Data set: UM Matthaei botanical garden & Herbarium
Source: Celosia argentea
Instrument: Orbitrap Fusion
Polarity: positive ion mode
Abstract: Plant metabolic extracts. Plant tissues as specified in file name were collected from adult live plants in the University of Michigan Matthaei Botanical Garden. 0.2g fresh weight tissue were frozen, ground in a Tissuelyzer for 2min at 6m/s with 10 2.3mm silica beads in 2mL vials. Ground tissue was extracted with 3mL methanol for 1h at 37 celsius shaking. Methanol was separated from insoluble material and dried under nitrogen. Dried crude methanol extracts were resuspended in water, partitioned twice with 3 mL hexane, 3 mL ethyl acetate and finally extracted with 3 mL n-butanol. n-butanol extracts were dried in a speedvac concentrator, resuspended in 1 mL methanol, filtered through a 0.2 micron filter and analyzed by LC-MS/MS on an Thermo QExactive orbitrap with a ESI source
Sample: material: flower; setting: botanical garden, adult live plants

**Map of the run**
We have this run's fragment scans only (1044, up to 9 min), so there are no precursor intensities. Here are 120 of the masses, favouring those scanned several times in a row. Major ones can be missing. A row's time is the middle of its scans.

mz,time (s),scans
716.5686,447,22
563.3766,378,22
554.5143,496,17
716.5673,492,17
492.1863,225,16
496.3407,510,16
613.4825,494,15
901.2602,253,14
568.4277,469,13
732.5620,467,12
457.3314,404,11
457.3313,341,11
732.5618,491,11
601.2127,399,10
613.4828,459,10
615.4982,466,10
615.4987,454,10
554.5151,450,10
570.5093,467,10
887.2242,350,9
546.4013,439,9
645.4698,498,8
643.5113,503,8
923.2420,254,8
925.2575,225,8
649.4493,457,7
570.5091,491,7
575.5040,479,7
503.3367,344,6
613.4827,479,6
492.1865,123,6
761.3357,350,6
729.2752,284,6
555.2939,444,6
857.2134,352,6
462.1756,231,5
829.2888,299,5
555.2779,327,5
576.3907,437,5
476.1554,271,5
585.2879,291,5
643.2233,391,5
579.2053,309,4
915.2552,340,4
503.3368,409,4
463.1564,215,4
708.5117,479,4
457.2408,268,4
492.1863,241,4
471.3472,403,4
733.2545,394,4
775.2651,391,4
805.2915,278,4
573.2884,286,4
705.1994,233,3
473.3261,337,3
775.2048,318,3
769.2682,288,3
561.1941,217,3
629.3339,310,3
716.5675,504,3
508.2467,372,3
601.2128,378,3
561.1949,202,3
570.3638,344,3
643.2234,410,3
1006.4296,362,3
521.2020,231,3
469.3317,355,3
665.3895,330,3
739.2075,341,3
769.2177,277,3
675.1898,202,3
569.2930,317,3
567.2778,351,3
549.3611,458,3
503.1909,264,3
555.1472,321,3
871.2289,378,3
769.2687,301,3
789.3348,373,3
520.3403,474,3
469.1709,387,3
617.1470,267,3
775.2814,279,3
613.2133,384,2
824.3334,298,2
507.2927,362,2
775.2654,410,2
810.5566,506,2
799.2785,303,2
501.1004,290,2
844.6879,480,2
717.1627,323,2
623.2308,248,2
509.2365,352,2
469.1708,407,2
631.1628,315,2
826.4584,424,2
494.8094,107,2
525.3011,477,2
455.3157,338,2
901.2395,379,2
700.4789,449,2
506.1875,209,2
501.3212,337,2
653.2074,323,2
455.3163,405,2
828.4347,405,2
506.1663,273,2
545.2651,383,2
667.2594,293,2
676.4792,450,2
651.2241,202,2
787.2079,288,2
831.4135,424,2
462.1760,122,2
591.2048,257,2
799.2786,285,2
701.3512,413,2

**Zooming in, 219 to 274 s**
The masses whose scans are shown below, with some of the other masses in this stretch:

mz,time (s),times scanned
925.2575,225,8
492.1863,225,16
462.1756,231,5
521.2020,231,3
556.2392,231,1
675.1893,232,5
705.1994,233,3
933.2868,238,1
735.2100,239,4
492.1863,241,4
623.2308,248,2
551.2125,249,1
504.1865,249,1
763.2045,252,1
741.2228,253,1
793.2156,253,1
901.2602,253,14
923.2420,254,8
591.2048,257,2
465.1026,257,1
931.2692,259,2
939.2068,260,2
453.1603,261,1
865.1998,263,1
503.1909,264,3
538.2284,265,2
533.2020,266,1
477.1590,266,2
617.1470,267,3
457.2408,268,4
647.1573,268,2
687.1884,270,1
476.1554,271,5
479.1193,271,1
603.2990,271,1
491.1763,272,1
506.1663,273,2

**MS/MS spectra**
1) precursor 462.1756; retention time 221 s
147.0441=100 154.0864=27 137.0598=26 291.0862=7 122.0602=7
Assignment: Likely formula C23H27NO9 ([M+H]+, ion C23H28NO9+). (p = 0.96).
Structure candidates for C23H27NO9 [M+H]+, most likely first:
  NCCc1ccc(OC2OC(COC(=O)C=Cc3ccc(O)cc3)C(O)C(O)C2O)c(O)c1 (in silico): 0.05
  NCCc1ccc(O)c(OC2OC(COC(=O)C=Cc3ccc(O)cc3)C(O)C(O)C2O)c1 (in silico): 0.05
  other: 0.90
Peak formulas, by exact mass:
  122.0602 C7H8NO+
  137.0598 C8H9O2+
  147.0441 C9H7O2+
  154.0864 C8H12NO2+
  291.0862 C15H15O6+

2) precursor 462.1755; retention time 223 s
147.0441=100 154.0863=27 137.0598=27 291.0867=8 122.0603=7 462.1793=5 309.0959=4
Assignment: Likely formula C23H27NO9 ([M+H]+, ion C23H28NO9+). (p = 0.96).
Structure candidates for C23H27NO9 [M+H]+, most likely first:
  NCCc1ccc(OC2OC(COC(=O)C=Cc3ccc(O)cc3)C(O)C(O)C2O)c(O)c1 (in silico): 0.05
  NCCc1ccc(O)c(OC2OC(COC(=O)C=Cc3ccc(O)cc3)C(O)C(O)C2O)c1 (in silico): 0.05
  other: 0.90
Peak formulas, by exact mass:
  122.0603 C7H8NO+
  137.0598 C8H9O2+
  147.0441 C9H7O2+
  154.0863 C8H12NO2+
  291.0867 C15H15O6+
  462.1793 C23H28NO9+ (precursor)

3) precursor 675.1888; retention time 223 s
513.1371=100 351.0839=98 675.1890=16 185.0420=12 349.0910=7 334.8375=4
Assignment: Likely formula C30H36O16 ([M+Na]+, ion C30H36NaO16+). (p = 0.99).
Peak formulas, by exact mass:
  185.0420 C6H10NaO5+
  349.0910 C17H17O8+
  351.0839 C18H16NaO6+
  513.1371 C24H26NaO11+
  675.1890 C30H36NaO16+ (precursor)

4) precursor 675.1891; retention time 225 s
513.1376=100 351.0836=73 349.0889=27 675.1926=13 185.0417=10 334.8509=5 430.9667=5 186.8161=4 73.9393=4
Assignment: Likely formula C30H36O16 ([M+Na]+, ion C30H36NaO16+). (p = 0.99).
Peak formulas, by exact mass:
  185.0417 C6H10NaO5+
  349.0889 C15H18NaO8+
  351.0836 C18H16NaO6+
  513.1376 C24H26NaO11+
  675.1926 C30H36NaO16+ (precursor)

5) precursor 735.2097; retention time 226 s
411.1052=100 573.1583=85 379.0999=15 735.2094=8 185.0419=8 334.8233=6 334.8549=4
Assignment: Ion formula C32H40NaO18+; adduct and structure open. (p = 0.98).
Peak formulas, by exact mass:
  185.0419 C6H10NaO5+
  379.0999 C16H20NaO9+
  411.1052 C20H20NaO8+
  573.1583 C26H30NaO13+
  735.2094 C32H40NaO18+ (precursor)

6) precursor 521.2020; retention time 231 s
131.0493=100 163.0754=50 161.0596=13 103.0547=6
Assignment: Ion formula C26H33O11+; adduct and structure open. (p = 1.00).
Peak formulas, by exact mass:
  103.0547 C8H7+
  131.0493 C9H7O+
  161.0596 C10H9O2+
  163.0754 C10H11O2+

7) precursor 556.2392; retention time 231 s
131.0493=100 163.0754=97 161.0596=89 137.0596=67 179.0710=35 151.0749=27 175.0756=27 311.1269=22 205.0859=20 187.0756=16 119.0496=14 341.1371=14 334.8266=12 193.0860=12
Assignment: Tentatively COc1cc(C(OC2OC(CO)C(O)C(O)C2O)C(CO)Oc2ccc(C=CCO)cc2OC)ccc1O or a related isomer (C26H34O12, [M+NH4]+). (p = 0.53).
Peak formulas, by exact mass:
  119.0496 C8H7O+
  131.0493 C9H7O+
  137.0596 C8H9O2+
  151.0749 C9H11O2+
  161.0596 C10H9O2+
  163.0754 C10H11O2+
  175.0756 C11H11O2+
  179.0710 C10H11O3+
  187.0756 C12H11O2+
  193.0860 C11H13O3+
  205.0859 C12H13O3+

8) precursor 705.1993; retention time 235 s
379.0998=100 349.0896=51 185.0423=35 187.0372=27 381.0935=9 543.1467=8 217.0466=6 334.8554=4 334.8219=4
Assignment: Likely formula C31H38O17 ([M+Na]+, ion C31H38NaO17+). (p = 0.98).
Peak formulas, by exact mass:
  185.0423 C6H10NaO5+
  187.0372 C9H8NaO3+
  217.0466 C10H10NaO4+
  349.0896 C15H18NaO8+
  379.0998 C16H20NaO9+
  381.0935 C19H18NaO7+
  543.1467 C25H28NaO12+

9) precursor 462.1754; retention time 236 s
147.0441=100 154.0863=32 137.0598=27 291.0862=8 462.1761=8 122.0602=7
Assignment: Ion formula C23H28NO9+; adduct and structure open. (p = 1.00).
Peak formulas, by exact mass:
  122.0602 C7H8NO+
  137.0598 C8H9O2+
  147.0441 C9H7O2+
  154.0863 C8H12NO2+
  291.0862 C15H15O6+
  462.1761 C23H28NO9+ (precursor)

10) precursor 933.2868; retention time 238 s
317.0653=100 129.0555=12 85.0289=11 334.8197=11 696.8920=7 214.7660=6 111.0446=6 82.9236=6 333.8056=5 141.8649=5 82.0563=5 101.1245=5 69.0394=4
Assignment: Fragments with one fitting formula: 111.0446 C6H7O2+, 85.0289 C4H5O2+.

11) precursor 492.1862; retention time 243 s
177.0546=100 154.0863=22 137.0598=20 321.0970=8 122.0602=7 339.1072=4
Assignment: Ion formula C24H30NO10+; adduct and structure open. (p = 0.99).
Peak formulas, by exact mass:
  122.0602 C7H8NO+
  137.0598 C8H9O2+
  154.0863 C8H12NO2+
  177.0546 C10H9O3+
  321.0970 C16H17O7+
  339.1072 C16H19O8+

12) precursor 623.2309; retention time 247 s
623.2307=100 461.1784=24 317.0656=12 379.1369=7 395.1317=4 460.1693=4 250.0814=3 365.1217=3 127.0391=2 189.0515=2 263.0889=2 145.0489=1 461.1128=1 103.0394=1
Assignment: Tentative composition C28H40NaO14+. (p = 0.59).
Peak formulas, by exact mass:
  103.0394 C4H7O3+
  127.0391 C6H7O3+
  145.0489 C6H9O4+
  189.0515 C9H10NaO3+
  250.0814 C11H15NaO5+•
  263.0889 C12H16NaO5+
  317.0656 C16H13O7+
  365.1217 C16H22NaO8+
  379.1369 C17H24NaO8+
  395.1317 C17H24NaO9+
  460.1693 C22H29NaO9+•
  461.1784 C22H30NaO9+
  623.2307 C28H40NaO14+ (precursor)

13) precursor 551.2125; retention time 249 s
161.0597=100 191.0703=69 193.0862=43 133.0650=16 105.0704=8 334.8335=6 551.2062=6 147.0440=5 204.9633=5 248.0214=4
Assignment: Likely formula C27H34O12 ([M+H]+, ion C27H35O12+). (p = 0.73).
Peak formulas, by exact mass:
  105.0704 C8H9+
  133.0650 C9H9O+
  147.0440 C9H7O2+
  161.0597 C10H9O2+
  191.0703 C11H11O3+
  193.0862 C11H13O3+
  551.2062 C27H35O12+ (precursor)

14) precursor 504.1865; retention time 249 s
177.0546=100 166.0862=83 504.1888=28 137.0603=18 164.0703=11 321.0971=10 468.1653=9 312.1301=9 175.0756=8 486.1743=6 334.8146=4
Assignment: Ion formula C25H30NO10+; adduct and structure open. (p = 0.99).
Peak formulas, by exact mass:
  137.0603 C8H9O2+
  164.0703 C9H10NO2+
  166.0862 C9H12NO2+
  175.0756 C11H11O2+
  177.0546 C10H9O3+
  312.1301 C11H22NO9+
  321.0971 C16H17O7+
  468.1653 C25H26NO8+ (2 H2O lost)
  504.1888 C25H30NO10+ (precursor)

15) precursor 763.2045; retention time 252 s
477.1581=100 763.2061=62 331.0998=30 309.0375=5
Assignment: Clitorin, CC1OC(OCC2OC(Oc3c(-c4ccc(O)cc4)oc4cc(O)cc(O)c4c3=O)C(OC3OC(C)C(O)C(O)C3O)C(O)C2O)C(O)C(O)C1O or a close isomer (C33H40O19, [M+Na]+). (p = 0.97).
Structure candidates for C33H40O19 [M+Na]+, most likely first:
  Clitorin, CC1OC(OCC2OC(Oc3c(-c4ccc(O)cc4)oc4cc(O)cc(O)c4c3=O)C(OC3OC(C)C(O)C(O)C3O)C(O)C2O)C(O)C(O)C1O: 0.22
  CC1OC(OCC2OC(Oc3c(-c4ccc(O)cc4)oc4cc(O)cc(O)c4c3=O)C(O)C(OC3OC(C)C(O)C(O)C3O)C2O)C(O)C(O)C1O: 0.09
  other: 0.69
Peak formulas, by exact mass:
  309.0375 C15H10NaO6+
  331.0998 C12H20NaO9+
  477.1581 C18H30NaO13+
  763.2061 C33H40NaO19+ (precursor)

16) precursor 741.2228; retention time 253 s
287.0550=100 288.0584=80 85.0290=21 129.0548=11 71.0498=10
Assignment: Elutes with scan 15, and the two masses fit one molecule, C33H40O19, as [M+Na]+ there and [M+H]+ here. That would make the ion C33H41O19+.
Structure candidates for C33H40O19 [M+H]+, most likely first:
  Kaempferol-3-Glucoside-2''-Rhamnoside-7-Rhamnoside, CC1OC(Oc2cc(O)c3c(=O)c(OC4OC(CO)C(O)C(O)C4OC4OC(C)C(O)C(O)C4O)c(-c4ccc(O)cc4)oc3c2)C(O)C(O)C1O: 0.16
  CC1OC(Oc2cc(O)c3c(=O)c(OC4OC(C)C(O)C(O)C4OC4OC(CO)C(O)C(O)C4O)c(-c4ccc(O)cc4)oc3c2)C(O)C(O)C1O: 0.10
  CC1OC(Oc2c(-c3ccc(O)cc3)oc3cc(OC4OC(CO)C(O)C(O)C4OC4OC(C)C(O)C(O)C4O)cc(O)c3c2=O)C(O)C(O)C1O: 0.09
  CC1OC(Oc2cc(O)c3c(=O)c(OC4OC(C)C(OC5OC(CO)C(O)C(O)C5O)C(O)C4O)c(-c4ccc(O)cc4)oc3c2)C(O)C(O)C1O: 0.08
  other: 0.57
Peak formulas, by exact mass:
  71.0498 C4H7O+
  85.0290 C4H5O2+
  129.0548 C6H9O3+
  287.0550 C15H11O6+

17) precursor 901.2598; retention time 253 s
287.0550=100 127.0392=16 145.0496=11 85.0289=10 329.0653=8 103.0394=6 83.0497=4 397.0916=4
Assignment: Ion formula C39H49O24+; adduct and structure open. (p = 0.99).
Peak formulas, by exact mass:
  83.0497 C5H7O+
  85.0289 C4H5O2+
  103.0394 C4H7O3+
  127.0392 C6H7O3+
  145.0496 C6H9O4+
  287.0550 C15H11O6+
  329.0653 C17H13O7+
  397.0916 C21H17O8+

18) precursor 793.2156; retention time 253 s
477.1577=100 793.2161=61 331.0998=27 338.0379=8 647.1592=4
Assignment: Typhaneoside, COc1cc(-c2oc3cc(O)cc(O)c3c(=O)c2OC2OC(COC3OC(C)C(O)C(O)C3O)C(O)C(O)C2OC2OC(C)C(O)C(O)C2O)ccc1O or a close isomer (C34H42O20, [M+Na]+). (p = 1.00). Class: Flavonoids.
Peak formulas, by exact mass:
  331.0998 C12H20NaO9+
  477.1577 C18H30NaO13+
  647.1592 C28H32NaO16+
  793.2161 C34H42NaO20+ (precursor)

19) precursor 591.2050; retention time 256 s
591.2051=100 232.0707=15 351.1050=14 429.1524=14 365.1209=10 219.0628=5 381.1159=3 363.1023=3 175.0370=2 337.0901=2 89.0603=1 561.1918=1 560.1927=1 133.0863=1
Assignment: Tentatively Citrusin B, COc1cc(C(O)C(CO)Oc2c(OC)cc(C=CCO)cc2OC)ccc1OC1OC(CO)C(O)C(O)C1O or a related isomer (C27H36O13, [M+Na]+). (p = 0.61).
Peak formulas, by exact mass:
  89.0603 C4H9O2+
  133.0863 C6H13O3+
  175.0370 C8H8NaO3+
  219.0628 C10H12NaO4+
  232.0707 C11H13NaO4+•
  337.0901 C14H18NaO8+
  351.1050 C15H20NaO8+
  365.1209 C16H22NaO8+
  381.1159 C16H22NaO9+
  429.1524 C21H26NaO8+
  591.2051 C27H36NaO13+ (precursor)

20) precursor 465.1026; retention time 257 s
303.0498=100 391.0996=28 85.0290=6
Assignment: Neutral formula C21H20O12 ([M+H]+); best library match Hyperoside, SMILES O1C(CO)C(O)C(O)C(O)C1Oc1c(-c2ccc(O)c(O)c2)oc2cc(O)cc(O)c2c1=O. Could also be Isoquercitroside (O=c1c(OC2OC(C(O)CO)C(O)C2O)c(-c2ccc(O)c(O)c2)oc2cc(O)cc(O)c12).
Peak formulas, by exact mass:
  85.0290 C4H5O2+
  303.0498 C15H11O7+

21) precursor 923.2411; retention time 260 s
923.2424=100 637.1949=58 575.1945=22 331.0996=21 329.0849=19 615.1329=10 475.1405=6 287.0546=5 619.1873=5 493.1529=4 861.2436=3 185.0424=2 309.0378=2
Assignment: Likely formula C39H48O24 ([M+Na]+, ion C39H48NaO24+). (p = 0.97).
Peak formulas, by exact mass:
  185.0424 C6H10NaO5+
  287.0546 C15H11O6+
  309.0378 C15H10NaO6+
  329.0849 C12H18NaO9+
  331.0996 C12H20NaO9+
  475.1405 C27H23O8+
  493.1529 C18H30NaO14+
  575.1945 C23H36NaO15+
  619.1873 C26H35O17+
  637.1949 C24H38NaO18+
  861.2436 C38H46NaO21+ (CH2O3 lost)
  923.2424 C39H48NaO24+ (precursor)

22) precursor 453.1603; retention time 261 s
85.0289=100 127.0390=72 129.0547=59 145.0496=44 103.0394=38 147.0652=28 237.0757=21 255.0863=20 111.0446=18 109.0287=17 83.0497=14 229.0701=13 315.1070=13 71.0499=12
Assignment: Ion formula C18H29O13+; adduct and structure open. (p = 0.98).
Peak formulas, by exact mass:
  71.0499 C4H7O+
  83.0497 C5H7O+
  85.0289 C4H5O2+
  103.0394 C4H7O3+
  109.0287 C6H5O2+
  111.0446 C6H7O2+
  127.0390 C6H7O3+
  129.0547 C6H9O3+
  145.0496 C6H9O4+
  147.0652 C6H11O4+
  229.0701 C10H13O6+
  237.0757 C12H13O5+
  255.0863 C12H15O6+
  315.1070 C14H19O8+

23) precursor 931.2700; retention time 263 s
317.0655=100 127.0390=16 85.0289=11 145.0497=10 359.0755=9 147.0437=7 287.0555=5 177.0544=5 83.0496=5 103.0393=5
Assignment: Ion formula C40H51O25+; adduct and structure open. (p = 0.92).
Peak formulas, by exact mass:
  83.0496 C5H7O+
  85.0289 C4H5O2+
  103.0393 C4H7O3+
  127.0390 C6H7O3+
  145.0497 C6H9O4+
  147.0437 C9H7O2+
  177.0544 C10H9O3+
  287.0555 C15H11O6+
  317.0655 C16H13O7+
  359.0755 C18H15O8+

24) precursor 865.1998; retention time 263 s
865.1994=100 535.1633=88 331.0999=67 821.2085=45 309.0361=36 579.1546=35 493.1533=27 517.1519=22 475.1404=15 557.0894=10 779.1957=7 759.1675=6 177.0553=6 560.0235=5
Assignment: Tentative composition C36H42NaO23+. (p = 0.81).
Structure candidates for C36H42O23 [M+Na]+, most likely first:
  CC1OC(OCC2OC(OC3C(Oc4c(-c5ccc(O)cc5)oc5cc(O)cc(O)c5c4=O)OC(COC(=O)CC(=O)O)C(O)C3O)C(O)C(O)C2O)C(O)C(O)C1O (in silico): 0.04
  CC1OC(OCC2OC(Oc3ccc(-c4oc5cc(O)cc(O)c5c(=O)c4O)cc3)C(O)C(O)C2O)C(OC2OC(COC(=O)CC(=O)O)C(O)C(O)C2O)C(O)C1O (in silico): 0.03
  CC1OC(OC2C(Oc3c(-c4ccc(O)cc4)oc4cc(O)cc(O)c4c3=O)OC(COC(=O)CC(=O)O)C(O)C2O)C(OC2OC(CO)C(O)C(O)C2O)C(O)C1O (in silico): 0.03
  other: 0.90
Peak formulas, by exact mass:
  177.0553 C10H9O3+
  309.0361 C15H10NaO6+
  331.0999 C12H20NaO9+
  475.1404 C27H23O8+
  493.1533 C18H30NaO14+
  517.1519 C20H30NaO14+
  535.1633 C20H32NaO15+
  557.0894 C24H22NaO14+
  865.1994 C36H42NaO23+ (precursor)

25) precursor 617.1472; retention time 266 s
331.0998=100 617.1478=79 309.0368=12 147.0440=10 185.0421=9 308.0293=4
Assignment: [M+Na]+ of C27H30O15; probably kaempferol-3-O-rutinoside, CC1OC(OCC2OC(Oc3c(-c4ccc(O)cc4)oc4cc(O)cc(O)c4c3=O)C(O)C(O)C2O)C(O)C(O)C1O or a near isomer. (p = 0.82).
Peak formulas, by exact mass:
  147.0440 C9H7O2+
  185.0421 C6H10NaO5+
  309.0368 C15H10NaO6+
  331.0998 C12H20NaO9+
  617.1478 C27H30NaO15+ (precursor)

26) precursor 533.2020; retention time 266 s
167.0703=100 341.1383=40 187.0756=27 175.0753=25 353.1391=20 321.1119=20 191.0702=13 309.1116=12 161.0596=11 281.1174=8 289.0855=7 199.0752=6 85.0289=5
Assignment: Tentatively COc1cc(C2Oc3c(OC)cc(C=CCO)cc3C2COC2OC(CO)C(O)C(O)C2O)cc(OC)c1O or a related isomer (C27H34O12, [M+H-H2O]+). (p = 0.51).
Peak formulas, by exact mass:
  85.0289 C4H5O2+
  161.0596 C10H9O2+
  167.0703 C9H11O3+
  175.0753 C11H11O2+
  187.0756 C12H11O2+
  191.0702 C11H11O3+
  199.0752 C13H11O2+
  281.1174 C18H17O3+
  289.0855 C19H13O3+
  309.1116 C19H17O4+
  321.1119 C20H17O4+
  341.1383 C20H21O5+
  353.1391 C21H21O5+

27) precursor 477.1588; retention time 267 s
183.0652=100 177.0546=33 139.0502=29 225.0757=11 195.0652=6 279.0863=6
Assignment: Fragments with one fitting formula: 139.0502 C6H7N2O2+. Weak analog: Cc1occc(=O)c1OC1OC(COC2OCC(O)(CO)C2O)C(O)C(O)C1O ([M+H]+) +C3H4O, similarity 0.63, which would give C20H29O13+.

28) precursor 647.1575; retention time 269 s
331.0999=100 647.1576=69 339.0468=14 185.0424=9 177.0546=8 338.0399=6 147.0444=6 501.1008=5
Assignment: [M+Na]+ of C28H32O16; probably isorhamnetin-3-O-rutinoside, COc1cc(-c2oc3cc(O)cc(O)c3c(=O)c2OC2OC(COC3OC(C)C(O)C(O)C3O)C(O)C(O)C2O)ccc1O or a near isomer. (p = 0.87).
Peak formulas, by exact mass:
  147.0444 C9H7O2+
  177.0546 C10H9O3+
  185.0424 C6H10NaO5+
  331.0999 C12H20NaO9+
  339.0468 C16H12NaO7+
  501.1008 C22H22NaO12+
  647.1576 C28H32NaO16+ (precursor)

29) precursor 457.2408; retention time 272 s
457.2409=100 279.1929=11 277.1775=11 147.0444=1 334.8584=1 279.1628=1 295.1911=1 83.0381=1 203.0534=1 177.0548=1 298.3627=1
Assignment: Likely formula C21H38O9 ([M+Na]+, ion C21H38NaO9+). (p = 0.96).
Peak formulas, by exact mass:
  147.0444 C9H7O2+
  177.0548 C10H9O3+
  203.0534 C6H12NaO6+
  277.1775 C15H26NaO3+
  279.1929 C15H28NaO3+
  295.1911 C17H27O4+
  457.2409 C21H38NaO9+ (precursor)

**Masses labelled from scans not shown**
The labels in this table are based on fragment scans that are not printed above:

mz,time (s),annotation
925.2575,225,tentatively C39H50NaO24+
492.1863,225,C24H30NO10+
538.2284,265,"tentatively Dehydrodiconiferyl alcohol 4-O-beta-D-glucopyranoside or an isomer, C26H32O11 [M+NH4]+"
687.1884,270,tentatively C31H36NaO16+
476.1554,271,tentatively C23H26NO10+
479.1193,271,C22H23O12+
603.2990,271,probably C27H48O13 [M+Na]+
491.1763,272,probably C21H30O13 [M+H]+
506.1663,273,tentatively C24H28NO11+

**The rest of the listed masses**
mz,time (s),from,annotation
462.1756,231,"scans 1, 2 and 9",probably C23H27NO9 [M+H]+
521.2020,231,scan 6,C26H33O11+
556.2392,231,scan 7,"tentatively COc1cc(C(OC2OC(CO)C(O)C(O)C2O)C(CO)Oc2ccc(C=CCO)cc2OC)ccc1O or an isomer, C26H34O12 [M+NH4]+"
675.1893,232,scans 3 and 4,probably C30H36O16 [M+Na]+
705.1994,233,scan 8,probably C31H38O17 [M+Na]+
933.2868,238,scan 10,unassigned
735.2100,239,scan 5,C32H40NaO18+
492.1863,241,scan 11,C24H30NO10+
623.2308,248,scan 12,tentatively C28H40NaO14+
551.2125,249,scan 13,probably C27H34O12 [M+H]+
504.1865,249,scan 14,C25H30NO10+
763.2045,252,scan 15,"Clitorin or an isomer, C33H40O19 [M+Na]+"
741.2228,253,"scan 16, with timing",probably [M+H]+ of the molecule that gives 763.2045 (Clitorin or an isomer)
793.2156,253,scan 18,"Typhaneoside or an isomer, C34H42O20 [M+Na]+"
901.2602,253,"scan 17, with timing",probably [M+H]+ of the molecule that gives 923.2420 (C39H48O24)
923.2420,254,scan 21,probably C39H48O24 [M+Na]+
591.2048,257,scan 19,"tentatively Citrusin B or an isomer, C27H36O13 [M+Na]+"
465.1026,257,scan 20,"putatively Hyperoside or an isomer, C21H20O12 [M+H]+"
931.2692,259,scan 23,C40H51O25+
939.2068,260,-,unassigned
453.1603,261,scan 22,C18H29O13+
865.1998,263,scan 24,tentatively C36H42NaO23+
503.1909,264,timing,probably [M+H-H2O]+ of the molecule that gives 538.2284 (C26H32O11)
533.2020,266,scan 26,"tentatively COc1cc(C2Oc3c(OC)cc(C=CCO)cc3C2COC2OC(CO)C(O)C(O)C2O)cc(OC)c1O or an isomer, C27H34O12 [M+H-H2O]+"
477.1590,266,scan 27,unassigned
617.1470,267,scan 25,"likely kaempferol-3-O-rutinoside or an isomer, C27H30O15 [M+Na]+"
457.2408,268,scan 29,probably C21H38O9 [M+Na]+
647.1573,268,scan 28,"likely isorhamnetin-3-O-rutinoside or an isomer, C28H32O16 [M+Na]+"

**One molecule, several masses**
- At 252 s, 2 masses probably come from one molecule, Clitorin or an isomer (C33H40O19): 763.2045 [M+Na]+ and 741.2228 [M+H]+.
- At 254 s, 2 masses probably come from one molecule, C39H48O24: 923.2420 [M+Na]+ and 901.2602 [M+H]+.
- At 265 s, 2 masses probably come from one molecule, tentatively Dehydrodiconiferyl alcohol 4-O-beta-D-glucopyranoside or an isomer (C26H32O11): 538.2284 [M+NH4]+ and 503.1909 [M+H-H2O]+.